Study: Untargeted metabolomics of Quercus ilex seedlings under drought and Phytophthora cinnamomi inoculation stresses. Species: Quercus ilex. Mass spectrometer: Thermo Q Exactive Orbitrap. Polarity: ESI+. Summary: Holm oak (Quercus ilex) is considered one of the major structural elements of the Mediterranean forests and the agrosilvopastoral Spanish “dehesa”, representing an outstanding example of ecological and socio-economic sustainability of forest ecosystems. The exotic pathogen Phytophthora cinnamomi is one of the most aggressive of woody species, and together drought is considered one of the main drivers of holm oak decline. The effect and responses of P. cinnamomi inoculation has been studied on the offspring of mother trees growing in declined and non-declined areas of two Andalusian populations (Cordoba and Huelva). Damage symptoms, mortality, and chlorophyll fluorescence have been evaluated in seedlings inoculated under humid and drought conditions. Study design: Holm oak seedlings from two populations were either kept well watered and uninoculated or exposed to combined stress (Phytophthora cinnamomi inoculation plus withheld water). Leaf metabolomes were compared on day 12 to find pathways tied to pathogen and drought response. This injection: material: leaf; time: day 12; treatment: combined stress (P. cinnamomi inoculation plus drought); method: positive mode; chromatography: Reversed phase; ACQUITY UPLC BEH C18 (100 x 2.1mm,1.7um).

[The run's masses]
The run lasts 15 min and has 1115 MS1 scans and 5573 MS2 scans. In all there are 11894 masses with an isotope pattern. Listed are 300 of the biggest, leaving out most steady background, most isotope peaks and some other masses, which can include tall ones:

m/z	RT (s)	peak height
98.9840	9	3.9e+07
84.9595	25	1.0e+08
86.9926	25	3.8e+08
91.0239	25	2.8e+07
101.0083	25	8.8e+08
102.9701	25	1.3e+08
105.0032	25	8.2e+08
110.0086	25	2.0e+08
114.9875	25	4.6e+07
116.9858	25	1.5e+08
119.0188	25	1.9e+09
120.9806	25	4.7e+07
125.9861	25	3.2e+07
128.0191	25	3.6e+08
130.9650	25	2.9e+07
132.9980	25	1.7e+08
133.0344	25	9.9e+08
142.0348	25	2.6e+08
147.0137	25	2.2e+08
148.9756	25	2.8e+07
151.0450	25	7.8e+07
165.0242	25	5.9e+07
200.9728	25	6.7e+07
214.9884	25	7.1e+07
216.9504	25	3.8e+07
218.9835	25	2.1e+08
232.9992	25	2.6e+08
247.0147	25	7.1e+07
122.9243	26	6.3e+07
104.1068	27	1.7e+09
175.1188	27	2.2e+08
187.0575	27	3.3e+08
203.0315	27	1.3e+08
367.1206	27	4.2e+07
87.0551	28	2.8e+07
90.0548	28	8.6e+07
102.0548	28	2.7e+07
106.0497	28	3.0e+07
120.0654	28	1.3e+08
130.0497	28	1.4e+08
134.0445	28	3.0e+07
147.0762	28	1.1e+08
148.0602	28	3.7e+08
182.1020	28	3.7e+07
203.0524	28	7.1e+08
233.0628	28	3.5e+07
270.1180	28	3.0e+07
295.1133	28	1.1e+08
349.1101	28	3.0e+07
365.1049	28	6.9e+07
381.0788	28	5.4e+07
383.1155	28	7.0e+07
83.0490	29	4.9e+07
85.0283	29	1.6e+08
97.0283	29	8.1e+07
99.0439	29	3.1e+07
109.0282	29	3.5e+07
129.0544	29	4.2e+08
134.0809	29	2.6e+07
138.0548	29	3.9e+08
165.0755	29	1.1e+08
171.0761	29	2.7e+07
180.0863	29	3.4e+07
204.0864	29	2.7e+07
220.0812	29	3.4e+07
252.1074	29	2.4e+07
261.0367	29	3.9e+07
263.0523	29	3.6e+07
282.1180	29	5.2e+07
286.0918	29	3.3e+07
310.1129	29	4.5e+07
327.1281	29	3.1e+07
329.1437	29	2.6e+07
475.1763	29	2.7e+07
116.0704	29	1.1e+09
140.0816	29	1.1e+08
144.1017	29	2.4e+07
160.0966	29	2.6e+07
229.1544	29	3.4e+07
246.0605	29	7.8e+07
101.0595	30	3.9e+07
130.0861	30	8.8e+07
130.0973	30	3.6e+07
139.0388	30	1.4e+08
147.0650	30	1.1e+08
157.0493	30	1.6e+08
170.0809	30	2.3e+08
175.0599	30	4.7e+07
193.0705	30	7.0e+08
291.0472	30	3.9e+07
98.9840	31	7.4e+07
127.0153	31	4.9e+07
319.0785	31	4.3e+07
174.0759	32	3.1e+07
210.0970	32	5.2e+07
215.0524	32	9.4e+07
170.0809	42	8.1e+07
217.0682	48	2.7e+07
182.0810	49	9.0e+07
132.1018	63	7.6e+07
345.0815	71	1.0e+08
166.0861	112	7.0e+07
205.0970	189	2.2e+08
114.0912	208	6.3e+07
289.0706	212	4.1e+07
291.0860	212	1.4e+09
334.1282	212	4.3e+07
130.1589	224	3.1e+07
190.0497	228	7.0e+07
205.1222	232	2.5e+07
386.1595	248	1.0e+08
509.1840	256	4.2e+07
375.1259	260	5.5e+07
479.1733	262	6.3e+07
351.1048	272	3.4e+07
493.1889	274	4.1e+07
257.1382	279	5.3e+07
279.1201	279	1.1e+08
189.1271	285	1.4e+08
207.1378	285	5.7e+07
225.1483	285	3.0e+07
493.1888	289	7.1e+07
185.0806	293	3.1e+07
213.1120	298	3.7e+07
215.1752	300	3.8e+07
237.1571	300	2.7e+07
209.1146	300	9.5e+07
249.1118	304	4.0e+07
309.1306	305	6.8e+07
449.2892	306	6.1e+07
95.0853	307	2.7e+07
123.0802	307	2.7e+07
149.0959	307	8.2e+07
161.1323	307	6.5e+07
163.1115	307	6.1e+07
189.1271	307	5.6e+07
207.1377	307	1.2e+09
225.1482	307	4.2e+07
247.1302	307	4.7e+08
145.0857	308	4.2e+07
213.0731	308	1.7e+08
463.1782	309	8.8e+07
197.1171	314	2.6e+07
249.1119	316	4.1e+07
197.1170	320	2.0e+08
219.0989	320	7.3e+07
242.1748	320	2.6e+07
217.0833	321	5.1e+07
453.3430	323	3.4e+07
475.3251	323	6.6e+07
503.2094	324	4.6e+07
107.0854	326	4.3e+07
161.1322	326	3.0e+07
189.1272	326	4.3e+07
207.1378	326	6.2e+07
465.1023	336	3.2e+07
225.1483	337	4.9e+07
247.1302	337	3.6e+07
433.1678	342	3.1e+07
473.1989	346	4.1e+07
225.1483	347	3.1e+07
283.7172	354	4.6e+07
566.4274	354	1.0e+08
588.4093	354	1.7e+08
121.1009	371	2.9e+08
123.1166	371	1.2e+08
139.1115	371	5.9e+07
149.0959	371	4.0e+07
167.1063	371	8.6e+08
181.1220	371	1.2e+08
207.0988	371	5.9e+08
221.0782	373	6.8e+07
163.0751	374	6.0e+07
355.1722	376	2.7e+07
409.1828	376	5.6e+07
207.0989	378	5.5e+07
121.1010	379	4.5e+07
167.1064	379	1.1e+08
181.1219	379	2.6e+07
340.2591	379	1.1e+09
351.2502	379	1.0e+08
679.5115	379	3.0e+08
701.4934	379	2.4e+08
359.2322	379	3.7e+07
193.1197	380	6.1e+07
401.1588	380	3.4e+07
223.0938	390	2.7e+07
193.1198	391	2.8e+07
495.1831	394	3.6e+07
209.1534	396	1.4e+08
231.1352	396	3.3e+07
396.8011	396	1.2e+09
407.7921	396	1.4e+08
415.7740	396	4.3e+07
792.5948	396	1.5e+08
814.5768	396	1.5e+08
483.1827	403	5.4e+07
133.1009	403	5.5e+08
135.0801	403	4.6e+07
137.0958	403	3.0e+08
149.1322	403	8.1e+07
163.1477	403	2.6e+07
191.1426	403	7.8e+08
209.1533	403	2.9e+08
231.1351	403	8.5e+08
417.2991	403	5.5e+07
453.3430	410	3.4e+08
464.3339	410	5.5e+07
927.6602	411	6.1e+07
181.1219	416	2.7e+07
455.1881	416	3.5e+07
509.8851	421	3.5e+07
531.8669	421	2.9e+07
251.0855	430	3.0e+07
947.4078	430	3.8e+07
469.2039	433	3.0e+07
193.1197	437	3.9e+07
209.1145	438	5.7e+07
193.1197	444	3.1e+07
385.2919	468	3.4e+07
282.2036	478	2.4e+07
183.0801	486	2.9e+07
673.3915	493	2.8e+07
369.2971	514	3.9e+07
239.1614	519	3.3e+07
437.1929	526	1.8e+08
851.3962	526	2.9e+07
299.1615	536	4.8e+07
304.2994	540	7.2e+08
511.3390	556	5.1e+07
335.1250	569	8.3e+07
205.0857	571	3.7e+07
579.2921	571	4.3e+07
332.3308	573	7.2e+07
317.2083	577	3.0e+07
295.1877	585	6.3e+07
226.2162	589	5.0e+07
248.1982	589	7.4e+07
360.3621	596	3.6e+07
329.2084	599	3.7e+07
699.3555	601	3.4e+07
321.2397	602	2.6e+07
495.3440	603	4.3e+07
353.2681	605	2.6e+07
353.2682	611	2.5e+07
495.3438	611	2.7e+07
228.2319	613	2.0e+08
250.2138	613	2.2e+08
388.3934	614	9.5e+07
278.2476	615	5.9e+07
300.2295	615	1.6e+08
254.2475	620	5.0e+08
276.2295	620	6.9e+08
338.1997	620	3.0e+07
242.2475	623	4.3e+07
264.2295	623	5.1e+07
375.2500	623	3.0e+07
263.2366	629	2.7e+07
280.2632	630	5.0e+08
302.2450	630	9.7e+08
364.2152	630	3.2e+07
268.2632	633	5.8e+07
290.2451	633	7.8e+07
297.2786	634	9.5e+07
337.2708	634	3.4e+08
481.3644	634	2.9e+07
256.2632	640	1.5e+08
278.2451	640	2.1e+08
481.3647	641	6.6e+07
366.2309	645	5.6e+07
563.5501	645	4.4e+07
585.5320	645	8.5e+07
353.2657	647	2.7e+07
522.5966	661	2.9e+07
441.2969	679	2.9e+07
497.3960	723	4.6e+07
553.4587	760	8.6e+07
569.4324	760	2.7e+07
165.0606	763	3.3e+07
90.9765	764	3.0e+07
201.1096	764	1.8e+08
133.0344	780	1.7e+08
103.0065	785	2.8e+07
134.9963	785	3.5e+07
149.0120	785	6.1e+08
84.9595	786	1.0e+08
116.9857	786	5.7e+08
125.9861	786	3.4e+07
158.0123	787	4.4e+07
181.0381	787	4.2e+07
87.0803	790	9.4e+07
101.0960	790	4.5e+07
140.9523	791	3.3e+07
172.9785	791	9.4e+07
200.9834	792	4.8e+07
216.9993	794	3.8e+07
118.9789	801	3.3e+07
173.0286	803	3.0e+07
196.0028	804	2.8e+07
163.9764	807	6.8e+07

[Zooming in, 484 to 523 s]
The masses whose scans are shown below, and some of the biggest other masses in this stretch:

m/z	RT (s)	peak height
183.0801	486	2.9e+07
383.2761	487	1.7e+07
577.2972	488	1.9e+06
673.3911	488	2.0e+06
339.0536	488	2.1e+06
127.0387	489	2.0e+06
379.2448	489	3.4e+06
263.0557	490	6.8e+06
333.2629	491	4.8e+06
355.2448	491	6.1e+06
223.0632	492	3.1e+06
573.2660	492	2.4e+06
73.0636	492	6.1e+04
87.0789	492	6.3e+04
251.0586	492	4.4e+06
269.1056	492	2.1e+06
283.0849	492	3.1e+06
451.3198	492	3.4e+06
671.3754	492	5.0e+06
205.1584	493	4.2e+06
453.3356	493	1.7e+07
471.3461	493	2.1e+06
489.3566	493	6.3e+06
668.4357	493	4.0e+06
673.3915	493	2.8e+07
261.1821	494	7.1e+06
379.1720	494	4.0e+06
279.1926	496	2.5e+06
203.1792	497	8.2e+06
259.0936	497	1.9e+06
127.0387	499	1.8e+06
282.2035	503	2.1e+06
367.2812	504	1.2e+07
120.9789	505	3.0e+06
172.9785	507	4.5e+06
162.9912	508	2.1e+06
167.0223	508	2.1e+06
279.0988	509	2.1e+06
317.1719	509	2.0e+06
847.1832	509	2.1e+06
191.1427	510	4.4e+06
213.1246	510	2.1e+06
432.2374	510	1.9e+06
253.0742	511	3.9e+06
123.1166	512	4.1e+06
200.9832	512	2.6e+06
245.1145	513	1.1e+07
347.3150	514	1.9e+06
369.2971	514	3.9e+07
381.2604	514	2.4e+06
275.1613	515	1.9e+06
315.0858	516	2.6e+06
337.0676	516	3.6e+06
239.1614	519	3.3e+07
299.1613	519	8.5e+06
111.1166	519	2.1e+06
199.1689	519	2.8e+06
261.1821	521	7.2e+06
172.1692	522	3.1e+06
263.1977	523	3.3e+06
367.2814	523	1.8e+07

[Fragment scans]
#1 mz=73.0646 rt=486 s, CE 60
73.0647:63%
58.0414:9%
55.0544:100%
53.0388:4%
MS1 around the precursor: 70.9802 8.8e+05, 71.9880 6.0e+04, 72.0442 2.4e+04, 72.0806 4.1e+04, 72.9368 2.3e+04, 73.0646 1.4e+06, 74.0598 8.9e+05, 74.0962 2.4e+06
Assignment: Ion C4H9O+, likely [M+H]+ of C4H8O; structure open. Estimated probability 0.95. Class: Organooxygen compounds.
Peak assignments: 73.0647 precursor | 55.0544 C4H7+ loss of H2O
Structure candidates for C4H8O [M+H]+, most likely first: Butanone, CCC(C)=O: 0.30 | 2-methylpropanal, CC(C)C=O: 0.11 | not listed: 0.59

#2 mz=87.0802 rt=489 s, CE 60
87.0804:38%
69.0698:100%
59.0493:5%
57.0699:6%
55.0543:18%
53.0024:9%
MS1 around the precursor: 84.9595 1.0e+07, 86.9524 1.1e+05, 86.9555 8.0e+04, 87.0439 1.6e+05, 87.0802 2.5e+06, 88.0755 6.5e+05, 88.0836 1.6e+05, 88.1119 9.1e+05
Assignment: Ion C5H11O+, likely [M+H]+ of C5H10O; structure open. Estimated probability 0.98.
Peak assignments: 87.0804 precursor | 69.0698 C5H9+ loss of H2O | 59.0493 C3H7O+ loss of C2H4 | 57.0699 C4H9+ loss of CH2O | 55.0543 C4H7+ loss of CH4O
Structure candidates for C5H10O [M+H]+, most likely first: Cyclopentanol, OC1CCCC1: 0.25 | 2-Methyltetrahydrofuran, CC1CCCO1: 0.05 | Isoprenol, C=C(C)CCO: 0.04 | Tetrahydropyran, C1CCOCC1: 0.03 | not listed: 0.63

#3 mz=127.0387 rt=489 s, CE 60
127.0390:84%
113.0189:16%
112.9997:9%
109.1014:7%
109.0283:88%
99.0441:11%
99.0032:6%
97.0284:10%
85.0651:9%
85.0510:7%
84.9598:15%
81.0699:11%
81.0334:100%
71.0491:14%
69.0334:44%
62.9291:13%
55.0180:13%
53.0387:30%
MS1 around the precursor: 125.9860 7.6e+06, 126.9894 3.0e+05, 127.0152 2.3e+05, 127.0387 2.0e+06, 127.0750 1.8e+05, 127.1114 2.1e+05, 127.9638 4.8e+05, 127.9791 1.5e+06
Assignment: Ion formula C6H7O3+; adduct and structure open. Estimated probability 1.00. Class: Organooxygen compounds.
Peak assignments: 127.0390 precursor | 109.0283 C6H5O2+ loss of H2O | 99.0441 C5H7O2+ loss of CO | 97.0284 C5H5O2+ loss of CH2O | 81.0334 C5H5O+ loss of CH2O2 | 71.0491 C4H7O+ loss of C2O2 | 69.0334 C4H5O+ loss of C2H2O2 | 55.0180 C3H3O+ loss of C3H4O2 | 53.0387 C4H5+ loss of C2H2O3

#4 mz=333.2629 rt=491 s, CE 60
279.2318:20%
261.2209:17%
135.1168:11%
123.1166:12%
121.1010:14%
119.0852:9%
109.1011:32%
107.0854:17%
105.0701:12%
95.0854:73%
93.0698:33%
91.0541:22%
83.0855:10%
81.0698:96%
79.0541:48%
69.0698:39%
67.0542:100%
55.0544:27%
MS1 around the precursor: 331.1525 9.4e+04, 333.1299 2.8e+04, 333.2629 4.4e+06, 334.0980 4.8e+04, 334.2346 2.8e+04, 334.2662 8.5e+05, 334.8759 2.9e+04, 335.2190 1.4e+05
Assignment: Ion C18H37O5+, likely [M+H]+ of C18H36O5; structure open. Estimated probability 0.96. Class: Fatty Acyls.
Peak assignments: 279.2318 C18H31O2+ loss of 3 H2O | 261.2209 C18H29O+ | 135.1168 C10H15+ | 123.1166 C9H15+ | 121.1010 C9H13+ | 119.0852 C9H11+ | 109.1011 C8H13+ | 107.0854 C8H11+ | 105.0701 C8H9+ | 95.0854 C7H11+ | 93.0698 C7H9+ | 91.0541 C7H7+ | 83.0855 C6H11+ | 81.0698 C6H9+ | 79.0541 C6H7+ | 69.0698 C5H9+ | 67.0542 C5H7+ | 55.0544 C4H7+
Structure candidates for C18H36O5 [M+H]+, most likely first: CCCCCC(O)C(O)CC(O)CCCCCCCCC(=O)O (in silico): 0.05 | 9,10,13-trihydroxystearic acid, CCCCCC(O)CCC(O)C(O)CCCCCCCC(=O)O: 0.04 | 9,12,13-trihydroxyoctadecanoic acid, CCCCCC(O)C(O)CCC(O)CCCCCCCC(=O)O (in silico): 0.03 | not listed: 0.88

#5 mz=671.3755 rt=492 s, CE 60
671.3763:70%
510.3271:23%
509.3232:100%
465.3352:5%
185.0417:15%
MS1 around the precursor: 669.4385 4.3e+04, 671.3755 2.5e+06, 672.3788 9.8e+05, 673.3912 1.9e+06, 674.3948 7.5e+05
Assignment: Ion C36H56NaO10+, likely [M+Na]+ of C36H56O10; structure open. Estimated probability 0.99. Class: Prenol lipids.
Peak assignments: 671.3763 precursor | 509.3232 C30H46NaO5+ | 465.3352 C31H45O3+ | 185.0417 C6H10NaO5+

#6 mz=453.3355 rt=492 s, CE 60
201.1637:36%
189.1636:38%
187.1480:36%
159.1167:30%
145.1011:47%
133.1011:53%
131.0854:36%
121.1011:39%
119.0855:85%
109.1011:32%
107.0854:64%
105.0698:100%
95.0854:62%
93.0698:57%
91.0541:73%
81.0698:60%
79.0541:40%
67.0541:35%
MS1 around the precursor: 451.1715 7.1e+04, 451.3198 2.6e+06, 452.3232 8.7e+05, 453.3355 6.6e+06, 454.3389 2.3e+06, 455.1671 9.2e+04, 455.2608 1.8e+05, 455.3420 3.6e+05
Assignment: Ion formula C30H45O3+; adduct and structure open. Estimated probability 1.00. Class: Prenol lipids.
Peak assignments: 201.1637 C15H21+ | 189.1636 C14H21+ | 187.1480 C14H19+ | 159.1167 C12H15+ | 145.1011 C11H13+ | 133.1011 C10H13+ | 131.0854 C10H11+ | 121.1011 C9H13+ | 119.0855 C9H11+ | 109.1011 C8H13+ | 107.0854 C8H11+ | 105.0698 C8H9+ | 95.0854 C7H11+ | 93.0698 C7H9+ | 91.0541 C7H7+ | 81.0698 C6H9+ | 79.0541 C6H7+ | 67.0541 C5H7+

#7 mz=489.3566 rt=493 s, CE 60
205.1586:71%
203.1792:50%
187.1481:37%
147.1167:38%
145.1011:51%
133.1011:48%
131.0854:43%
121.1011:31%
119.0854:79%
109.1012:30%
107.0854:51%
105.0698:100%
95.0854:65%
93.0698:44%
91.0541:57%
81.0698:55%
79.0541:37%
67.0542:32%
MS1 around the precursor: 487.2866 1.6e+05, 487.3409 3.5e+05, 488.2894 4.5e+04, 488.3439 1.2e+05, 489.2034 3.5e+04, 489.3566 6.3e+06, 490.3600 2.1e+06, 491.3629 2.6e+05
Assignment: Ion formula C30H49O5+; adduct and structure open. Estimated probability 1.00. Class: Prenol lipids.
Peak assignments: 205.1586 C14H21O+ | 203.1792 C15H23+ | 187.1481 C14H19+ | 147.1167 C11H15+ | 145.1011 C11H13+ | 133.1011 C10H13+ | 131.0854 C10H11+ | 121.1011 C9H13+ | 119.0854 C9H11+ | 109.1012 C8H13+ | 107.0854 C8H11+ | 105.0698 C8H9+ | 95.0854 C7H11+ | 93.0698 C7H9+ | 91.0541 C7H7+ | 81.0698 C6H9+ | 79.0541 C6H7+ | 67.0542 C5H7+

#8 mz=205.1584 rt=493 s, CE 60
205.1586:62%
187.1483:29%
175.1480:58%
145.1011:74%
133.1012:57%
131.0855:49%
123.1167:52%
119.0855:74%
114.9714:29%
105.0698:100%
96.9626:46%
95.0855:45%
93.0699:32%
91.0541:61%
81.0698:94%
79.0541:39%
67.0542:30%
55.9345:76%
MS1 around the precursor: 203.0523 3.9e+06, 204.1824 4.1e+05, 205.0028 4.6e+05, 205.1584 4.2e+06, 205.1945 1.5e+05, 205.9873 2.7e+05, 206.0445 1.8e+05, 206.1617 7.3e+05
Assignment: Appears at about the same time as scan 7, whose fragments include this mass, so it may be a piece formed before the scan. Without that clue: Ion formula C14H21O+; adduct and structure open. Estimated probability 0.98.
Peak assignments: 205.1586 precursor | 187.1483 C14H19+ loss of H2O | 175.1480 C13H19+ loss of CH2O | 145.1011 C11H13+ loss of C3H8O | 133.1012 C10H13+ loss of C4H8O | 131.0855 C10H11+ loss of C4H10O | 123.1167 C9H15+ loss of C5H6O | 119.0855 C9H11+ loss of C5H10O | 105.0698 C8H9+ | 95.0855 C7H11+ | 93.0699 C7H9+ | 91.0541 C7H7+ | 81.0698 C6H9+ | 79.0541 C6H7+ | 67.0542 C5H7+

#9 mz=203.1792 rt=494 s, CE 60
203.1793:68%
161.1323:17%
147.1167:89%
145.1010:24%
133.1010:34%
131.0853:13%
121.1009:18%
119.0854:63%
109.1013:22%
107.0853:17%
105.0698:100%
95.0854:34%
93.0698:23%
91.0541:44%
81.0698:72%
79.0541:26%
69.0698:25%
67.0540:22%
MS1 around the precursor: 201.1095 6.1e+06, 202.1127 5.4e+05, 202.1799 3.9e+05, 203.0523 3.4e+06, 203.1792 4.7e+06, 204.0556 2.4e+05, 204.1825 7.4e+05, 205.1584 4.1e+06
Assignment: Ion formula C15H23+; adduct and structure open. Estimated probability 1.00.
Peak assignments: 203.1793 precursor | 161.1323 C12H17+ loss of C3H6 | 147.1167 C11H15+ loss of C4H8 | 145.1010 C11H13+ loss of C4H10 | 133.1010 C10H13+ loss of C5H10 | 131.0853 C10H11+ loss of C5H12 | 121.1009 C9H13+ loss of C6H10 | 119.0854 C9H11+ loss of C6H12 | 109.1013 C8H13+ loss of C7H10 | 107.0853 C8H11+ loss of C7H12 | 105.0698 C8H9+ loss of C7H14 | 95.0854 C7H11+ | 93.0698 C7H9+ | 91.0541 C7H7+ | 81.0698 C6H9+ | 79.0541 C6H7+ | 69.0698 C5H9+ | 67.0540 C5H7+

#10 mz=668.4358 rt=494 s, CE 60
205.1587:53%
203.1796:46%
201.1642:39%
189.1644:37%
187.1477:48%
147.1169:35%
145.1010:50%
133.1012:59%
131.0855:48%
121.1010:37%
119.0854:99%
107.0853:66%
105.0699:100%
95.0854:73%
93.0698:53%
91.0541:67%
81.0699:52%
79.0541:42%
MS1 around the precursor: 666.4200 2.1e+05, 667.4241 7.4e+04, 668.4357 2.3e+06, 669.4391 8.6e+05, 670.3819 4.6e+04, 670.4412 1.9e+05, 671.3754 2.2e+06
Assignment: Ion C36H62NO10+, likely [M+NH4]+ of C36H58O10; structure open. Estimated probability 0.99.
Peak assignments: 205.1587 C14H21O+ | 203.1796 C15H23+ | 201.1642 C15H21+ | 189.1644 C14H21+ | 187.1477 C14H19+ | 147.1169 C11H15+ | 145.1010 C11H13+ | 133.1012 C10H13+ | 131.0855 C10H11+ | 121.1010 C9H13+ | 119.0854 C9H11+ | 107.0853 C8H11+ | 105.0699 C8H9+ | 95.0854 C7H11+ | 93.0698 C7H9+ | 91.0541 C7H7+ | 81.0699 C6H9+ | 79.0541 C6H7+
Structure candidates for C36H58O10 [M+NH4]+, most likely first: Pedunculoside, CC1CCC2(C(=O)OC3OC(CO)C(O)C(O)C3O)CCC3(C)C(=CCC4C5(C)CCC(O)C(C)(CO)C5CCC43C)C2C1(C)O: 0.12 | not listed: 0.88

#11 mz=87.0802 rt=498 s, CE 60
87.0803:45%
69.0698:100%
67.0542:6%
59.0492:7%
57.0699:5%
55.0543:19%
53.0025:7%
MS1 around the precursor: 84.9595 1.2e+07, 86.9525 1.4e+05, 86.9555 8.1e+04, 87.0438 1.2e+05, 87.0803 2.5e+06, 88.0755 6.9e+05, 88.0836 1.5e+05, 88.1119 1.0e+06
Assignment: Ion C5H11O+, likely [M+H]+ of C5H10O; structure open. Estimated probability 0.98.
Peak assignments: 87.0803 precursor | 69.0698 C5H9+ loss of H2O | 59.0492 C3H7O+ loss of C2H4 | 57.0699 C4H9+ loss of CH2O | 55.0543 C4H7+ loss of CH4O
Structure candidates for C5H10O [M+H]+, most likely first: Cyclopentanol, OC1CCCC1: 0.25 | 2-Methyltetrahydrofuran, CC1CCCO1: 0.05 | Isoprenol, C=C(C)CCO: 0.04 | Tetrahydropyran, C1CCOCC1: 0.03 | not listed: 0.63

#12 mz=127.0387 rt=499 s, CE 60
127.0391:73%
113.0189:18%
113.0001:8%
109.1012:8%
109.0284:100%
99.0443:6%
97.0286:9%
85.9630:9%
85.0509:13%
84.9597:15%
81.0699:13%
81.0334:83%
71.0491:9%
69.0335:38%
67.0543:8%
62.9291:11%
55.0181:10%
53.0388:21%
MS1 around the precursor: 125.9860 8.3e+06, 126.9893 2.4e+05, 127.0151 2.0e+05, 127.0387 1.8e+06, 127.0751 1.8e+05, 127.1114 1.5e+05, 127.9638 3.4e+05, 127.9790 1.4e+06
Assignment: Ion formula C6H7O3+; adduct and structure open. Estimated probability 1.00. Class: Organooxygen compounds.
Peak assignments: 127.0391 precursor | 109.0284 C6H5O2+ loss of H2O | 99.0443 C5H7O2+ loss of CO | 97.0286 C5H5O2+ loss of CH2O | 81.0334 C5H5O+ loss of CH2O2 | 71.0491 C4H7O+ loss of C2O2 | 69.0335 C4H5O+ loss of C2H2O2 | 55.0181 C3H3O+ loss of C3H4O2 | 53.0388 C4H5+ loss of C2H2O3

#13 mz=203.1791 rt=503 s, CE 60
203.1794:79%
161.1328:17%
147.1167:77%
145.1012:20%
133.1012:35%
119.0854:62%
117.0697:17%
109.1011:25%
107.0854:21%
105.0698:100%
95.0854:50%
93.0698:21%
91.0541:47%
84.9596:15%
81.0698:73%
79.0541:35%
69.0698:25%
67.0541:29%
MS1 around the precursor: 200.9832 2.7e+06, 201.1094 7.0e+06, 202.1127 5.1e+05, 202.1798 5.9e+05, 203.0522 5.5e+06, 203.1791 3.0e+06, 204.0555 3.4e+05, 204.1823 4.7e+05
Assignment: Ion formula C15H23+; adduct and structure open. Estimated probability 1.00.
Peak assignments: 203.1794 precursor | 161.1328 C12H17+ loss of C3H6 | 147.1167 C11H15+ loss of C4H8 | 145.1012 C11H13+ loss of C4H10 | 133.1012 C10H13+ loss of C5H10 | 119.0854 C9H11+ loss of C6H12 | 117.0697 C9H9+ loss of C6H14 | 109.1011 C8H13+ loss of C7H10 | 107.0854 C8H11+ loss of C7H12 | 105.0698 C8H9+ loss of C7H14 | 95.0854 C7H11+ | 93.0698 C7H9+ | 91.0541 C7H7+ | 81.0698 C6H9+ | 79.0541 C6H7+ | 69.0698 C5H9+ | 67.0541 C5H7+

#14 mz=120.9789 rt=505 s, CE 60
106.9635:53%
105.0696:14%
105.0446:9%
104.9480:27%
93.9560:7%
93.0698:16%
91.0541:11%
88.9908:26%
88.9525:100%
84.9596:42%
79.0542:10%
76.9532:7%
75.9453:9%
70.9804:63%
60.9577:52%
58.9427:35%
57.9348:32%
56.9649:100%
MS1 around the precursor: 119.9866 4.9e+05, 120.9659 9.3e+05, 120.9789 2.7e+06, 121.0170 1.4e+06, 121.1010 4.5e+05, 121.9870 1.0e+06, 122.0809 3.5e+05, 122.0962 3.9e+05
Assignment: Likely inorganic or metal-containing ion. Estimated probability 0.80. The spectrum may be mixed.

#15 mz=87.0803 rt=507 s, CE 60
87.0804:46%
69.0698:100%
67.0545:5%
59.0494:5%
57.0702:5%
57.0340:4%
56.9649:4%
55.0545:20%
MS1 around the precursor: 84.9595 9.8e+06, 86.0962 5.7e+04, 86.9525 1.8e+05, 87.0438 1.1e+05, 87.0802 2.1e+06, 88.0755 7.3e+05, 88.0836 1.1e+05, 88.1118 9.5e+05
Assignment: Ion C5H11O+, likely [M+H]+ of C5H10O; structure open. Estimated probability 0.97.
Peak assignments: 87.0804 precursor | 69.0698 C5H9+ loss of H2O | 59.0494 C3H7O+ loss of C2H4 | 57.0702 C4H9+ loss of CH2O | 57.0340 C3H5O+ loss of C2H6 | 55.0545 C4H7+ loss of CH4O
Structure candidates for C5H10O [M+H]+, most likely first: Cyclopentanol, OC1CCCC1: 0.25 | 2-Methyltetrahydrofuran, CC1CCCO1: 0.05 | Isoprenol, C=C(C)CCO: 0.04 | Tetrahydropyran, C1CCOCC1: 0.03 | not listed: 0.63

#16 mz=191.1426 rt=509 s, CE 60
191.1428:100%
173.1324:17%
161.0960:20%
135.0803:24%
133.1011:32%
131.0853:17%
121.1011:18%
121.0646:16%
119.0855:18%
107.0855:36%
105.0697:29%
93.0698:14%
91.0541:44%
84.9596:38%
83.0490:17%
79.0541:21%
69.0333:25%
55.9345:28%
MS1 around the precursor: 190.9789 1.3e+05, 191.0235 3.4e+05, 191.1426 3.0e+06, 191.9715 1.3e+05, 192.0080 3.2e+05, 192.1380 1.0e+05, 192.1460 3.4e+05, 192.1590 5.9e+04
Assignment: Ion formula C13H19O+; adduct and structure open. Estimated probability 1.00.
Peak assignments: 191.1428 precursor | 173.1324 C13H17+ loss of H2O | 161.0960 C11H13O+ loss of C2H6 | 135.0803 C9H11O+ loss of C4H8 | 133.1011 C10H13+ loss of C3H6O | 131.0853 C10H11+ loss of C3H8O | 121.1011 C9H13+ loss of C4H6O | 121.0646 C8H9O+ loss of C5H10 | 119.0855 C9H11+ loss of C4H8O | 107.0855 C8H11+ loss of C5H8O | 105.0697 C8H9+ loss of C5H10O | 93.0698 C7H9+ loss of C6H10O | 91.0541 C7H7+ | 83.0490 C5H7O+ | 79.0541 C6H7+ | 69.0333 C4H5O+

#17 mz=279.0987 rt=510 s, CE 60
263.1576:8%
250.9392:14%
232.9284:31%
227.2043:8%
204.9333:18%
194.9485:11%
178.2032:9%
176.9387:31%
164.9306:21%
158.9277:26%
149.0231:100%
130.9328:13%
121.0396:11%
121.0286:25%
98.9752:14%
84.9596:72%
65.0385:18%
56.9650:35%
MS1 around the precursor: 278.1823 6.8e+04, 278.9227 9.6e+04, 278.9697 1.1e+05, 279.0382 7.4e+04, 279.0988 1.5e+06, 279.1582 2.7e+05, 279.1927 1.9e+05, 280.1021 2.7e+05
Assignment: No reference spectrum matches. No confident formula. By mass alone: 65.0385 C5H5+.

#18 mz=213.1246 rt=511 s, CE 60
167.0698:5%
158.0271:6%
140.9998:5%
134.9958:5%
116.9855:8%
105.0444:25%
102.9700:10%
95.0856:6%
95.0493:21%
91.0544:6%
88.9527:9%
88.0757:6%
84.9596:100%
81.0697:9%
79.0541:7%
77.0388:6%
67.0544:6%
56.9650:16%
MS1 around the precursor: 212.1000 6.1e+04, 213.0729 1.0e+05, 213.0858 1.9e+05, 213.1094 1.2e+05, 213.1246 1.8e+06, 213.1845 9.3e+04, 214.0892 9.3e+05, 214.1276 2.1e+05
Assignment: Ion formula C13H18NaO+; adduct and structure open. Another ion of the same compound would help confirm this. Much of the strong signal is not assigned to this ion.

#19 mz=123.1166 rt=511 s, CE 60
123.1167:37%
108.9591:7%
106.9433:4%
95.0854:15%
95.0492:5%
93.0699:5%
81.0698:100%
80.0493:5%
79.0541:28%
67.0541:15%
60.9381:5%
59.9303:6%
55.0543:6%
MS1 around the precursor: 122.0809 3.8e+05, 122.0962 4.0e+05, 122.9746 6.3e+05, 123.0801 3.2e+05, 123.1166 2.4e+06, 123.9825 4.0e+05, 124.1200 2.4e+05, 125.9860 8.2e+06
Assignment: Ion formula C9H15+; adduct and structure open. Estimated probability 1.00.
Peak assignments: 123.1167 precursor | 95.0854 C7H11+ loss of C2H4 | 93.0699 C7H9+ loss of C2H6 | 81.0698 C6H9+ loss of C3H6 | 79.0541 C6H7+ loss of C3H8 | 67.0541 C5H7+ loss of C4H8 | 55.0543 C4H7+ loss of C5H8

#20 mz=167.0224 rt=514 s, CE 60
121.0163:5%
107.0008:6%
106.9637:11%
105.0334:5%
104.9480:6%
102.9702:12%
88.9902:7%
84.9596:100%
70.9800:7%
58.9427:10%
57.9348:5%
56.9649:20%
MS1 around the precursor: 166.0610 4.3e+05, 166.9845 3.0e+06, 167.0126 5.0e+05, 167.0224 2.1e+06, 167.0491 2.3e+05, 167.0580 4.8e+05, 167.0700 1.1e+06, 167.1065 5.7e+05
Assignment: Likely inorganic or metal-containing ion. Estimated probability 0.80. The spectrum may be mixed.

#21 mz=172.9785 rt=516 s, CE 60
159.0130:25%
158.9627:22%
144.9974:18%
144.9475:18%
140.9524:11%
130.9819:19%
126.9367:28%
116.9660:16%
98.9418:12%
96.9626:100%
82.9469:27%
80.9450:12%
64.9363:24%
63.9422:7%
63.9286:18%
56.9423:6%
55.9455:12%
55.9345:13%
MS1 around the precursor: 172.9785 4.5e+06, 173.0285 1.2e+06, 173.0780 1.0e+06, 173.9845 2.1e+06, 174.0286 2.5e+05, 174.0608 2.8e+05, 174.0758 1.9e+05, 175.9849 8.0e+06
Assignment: Likely inorganic or metal-containing ion. Estimated probability 0.80.

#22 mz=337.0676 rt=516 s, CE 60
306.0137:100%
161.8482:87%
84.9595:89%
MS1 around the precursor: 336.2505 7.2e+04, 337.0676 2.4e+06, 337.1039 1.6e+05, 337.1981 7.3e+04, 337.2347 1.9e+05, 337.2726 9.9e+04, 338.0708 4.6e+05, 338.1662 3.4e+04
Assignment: Best ion formula, uncertain: C17H14NaO6+.

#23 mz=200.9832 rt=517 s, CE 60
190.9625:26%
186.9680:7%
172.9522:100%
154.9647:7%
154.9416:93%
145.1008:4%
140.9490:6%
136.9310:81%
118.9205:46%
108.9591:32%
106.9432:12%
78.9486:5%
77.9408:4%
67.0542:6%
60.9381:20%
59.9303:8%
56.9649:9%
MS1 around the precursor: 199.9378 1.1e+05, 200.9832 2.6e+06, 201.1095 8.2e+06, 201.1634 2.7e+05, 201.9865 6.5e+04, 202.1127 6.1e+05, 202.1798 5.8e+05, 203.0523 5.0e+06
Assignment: Likely inorganic or metal-containing ion. Estimated probability 0.80. The spectrum may be mixed.

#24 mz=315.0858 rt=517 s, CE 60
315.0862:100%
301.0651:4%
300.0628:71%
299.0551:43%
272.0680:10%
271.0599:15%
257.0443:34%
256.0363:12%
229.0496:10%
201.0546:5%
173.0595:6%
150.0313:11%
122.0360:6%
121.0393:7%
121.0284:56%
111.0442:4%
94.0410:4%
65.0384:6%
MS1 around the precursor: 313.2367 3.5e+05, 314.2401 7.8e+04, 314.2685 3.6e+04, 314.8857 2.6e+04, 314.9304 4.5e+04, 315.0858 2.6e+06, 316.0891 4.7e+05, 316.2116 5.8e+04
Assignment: Jaranol, C17H14O6, [M+H]+, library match (level 2). SMILES COc1cc(O)c2c(=O)c(OC)c(-c3ccc(O)cc3)oc2c1 Regioisomers cannot be ruled out by MS2.
Peak assignments: 315.0862 precursor | 300.0628 C16H12O6+• | 299.0551 C16H11O6+ loss of CH4 | 272.0680 C15H12O5+• | 271.0599 C15H11O5+ loss of C2H4O | 257.0443 C14H9O5+ loss of C3H6O | 256.0363 C14H8O5+• | 229.0496 C13H9O4+ loss of C4H6O2 | 201.0546 C12H9O3+ | 173.0595 C11H9O2+ | 150.0313 C8H6O3+• | 121.0284 C7H5O2+ | 111.0442 C6H7O2+ | 65.0384 C5H5+

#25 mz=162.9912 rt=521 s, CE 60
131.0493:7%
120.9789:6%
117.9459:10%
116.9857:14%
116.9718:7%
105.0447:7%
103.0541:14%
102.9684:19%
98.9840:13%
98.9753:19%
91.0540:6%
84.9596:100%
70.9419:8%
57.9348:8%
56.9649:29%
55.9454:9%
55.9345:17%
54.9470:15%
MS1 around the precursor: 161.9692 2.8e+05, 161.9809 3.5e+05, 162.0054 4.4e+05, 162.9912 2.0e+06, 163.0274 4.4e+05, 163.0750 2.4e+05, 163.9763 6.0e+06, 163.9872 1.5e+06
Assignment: Likely inorganic or metal-containing ion. Estimated probability 0.80. The spectrum may be mixed.

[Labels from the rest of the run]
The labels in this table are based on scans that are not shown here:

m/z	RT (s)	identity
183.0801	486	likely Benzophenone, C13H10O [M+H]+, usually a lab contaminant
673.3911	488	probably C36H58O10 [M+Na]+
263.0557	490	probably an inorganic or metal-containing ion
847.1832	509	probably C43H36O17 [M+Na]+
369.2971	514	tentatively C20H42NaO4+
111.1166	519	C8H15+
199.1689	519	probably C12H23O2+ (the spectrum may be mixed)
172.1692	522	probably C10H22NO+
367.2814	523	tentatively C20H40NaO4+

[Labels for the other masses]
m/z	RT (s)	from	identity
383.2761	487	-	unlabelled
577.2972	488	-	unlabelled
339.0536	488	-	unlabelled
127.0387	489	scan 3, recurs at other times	C6H7O3+ (perhaps background, or a peak's tail)
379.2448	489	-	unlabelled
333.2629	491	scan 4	probably C18H36O5 [M+H]+
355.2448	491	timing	probably [M+Na]+ of the molecule that gives 333.2629 (C18H36O5)
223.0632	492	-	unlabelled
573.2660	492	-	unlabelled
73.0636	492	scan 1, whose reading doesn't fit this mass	unlabelled
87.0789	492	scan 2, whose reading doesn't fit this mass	unlabelled
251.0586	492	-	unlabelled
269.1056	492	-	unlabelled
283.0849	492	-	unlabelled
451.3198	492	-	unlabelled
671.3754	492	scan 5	probably C36H56O10 [M+Na]+
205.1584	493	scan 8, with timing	C14H21O+, probably an in-source fragment of the molecule that gives 668.4357 (C36H58O10)
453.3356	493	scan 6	C30H45O3+
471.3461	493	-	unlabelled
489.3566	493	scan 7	C30H49O5+
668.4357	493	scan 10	probably C36H58O10 [M+NH4]+
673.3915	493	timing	probably [M+Na]+ of the molecule that gives 668.4357 (C36H58O10)
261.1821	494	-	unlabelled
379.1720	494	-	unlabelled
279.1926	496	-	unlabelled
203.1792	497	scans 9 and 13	C15H23+
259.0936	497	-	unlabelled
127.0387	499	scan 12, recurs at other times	C6H7O3+ (perhaps background, or a peak's tail)
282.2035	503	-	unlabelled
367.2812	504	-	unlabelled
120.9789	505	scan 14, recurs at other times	probably an inorganic or metal-containing ion (perhaps background, or a peak's tail)
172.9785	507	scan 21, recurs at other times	probably an inorganic or metal-containing ion (perhaps background, or a peak's tail)
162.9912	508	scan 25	probably an inorganic or metal-containing ion
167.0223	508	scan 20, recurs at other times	probably an inorganic or metal-containing ion (perhaps background, or a peak's tail)
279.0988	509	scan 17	unlabelled
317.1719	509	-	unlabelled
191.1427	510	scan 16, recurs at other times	C13H19O+ (perhaps background, or a peak's tail)
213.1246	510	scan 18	probably C13H18NaO+ (the spectrum may be mixed)
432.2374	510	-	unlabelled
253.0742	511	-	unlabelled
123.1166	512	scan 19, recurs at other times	C9H15+ (perhaps background, or a peak's tail)
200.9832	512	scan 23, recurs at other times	probably an inorganic or metal-containing ion (perhaps background, or a peak's tail)
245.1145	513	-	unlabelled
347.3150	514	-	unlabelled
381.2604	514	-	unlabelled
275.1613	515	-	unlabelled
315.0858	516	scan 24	putatively Jaranol, C17H14O6 [M+H]+
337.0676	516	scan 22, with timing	probably [M+Na]+ of the molecule that gives 315.0858 (putatively Jaranol)
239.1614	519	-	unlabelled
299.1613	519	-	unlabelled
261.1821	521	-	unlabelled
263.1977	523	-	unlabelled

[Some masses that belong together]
- At 491 s, 2 masses probably come from one molecule, C18H36O5: 333.2629 [M+H]+ and 355.2448 [M+Na]+.
- At 493 s, 3 masses probably come from one molecule, C36H58O10: 668.4357 [M+NH4]+, 673.3915 [M+Na]+ and 205.1584 fragment.
- At 516 s, 2 masses probably come from one molecule, putatively Jaranol (C17H14O6): 315.0858 [M+H]+ and 337.0676 [M+Na]+.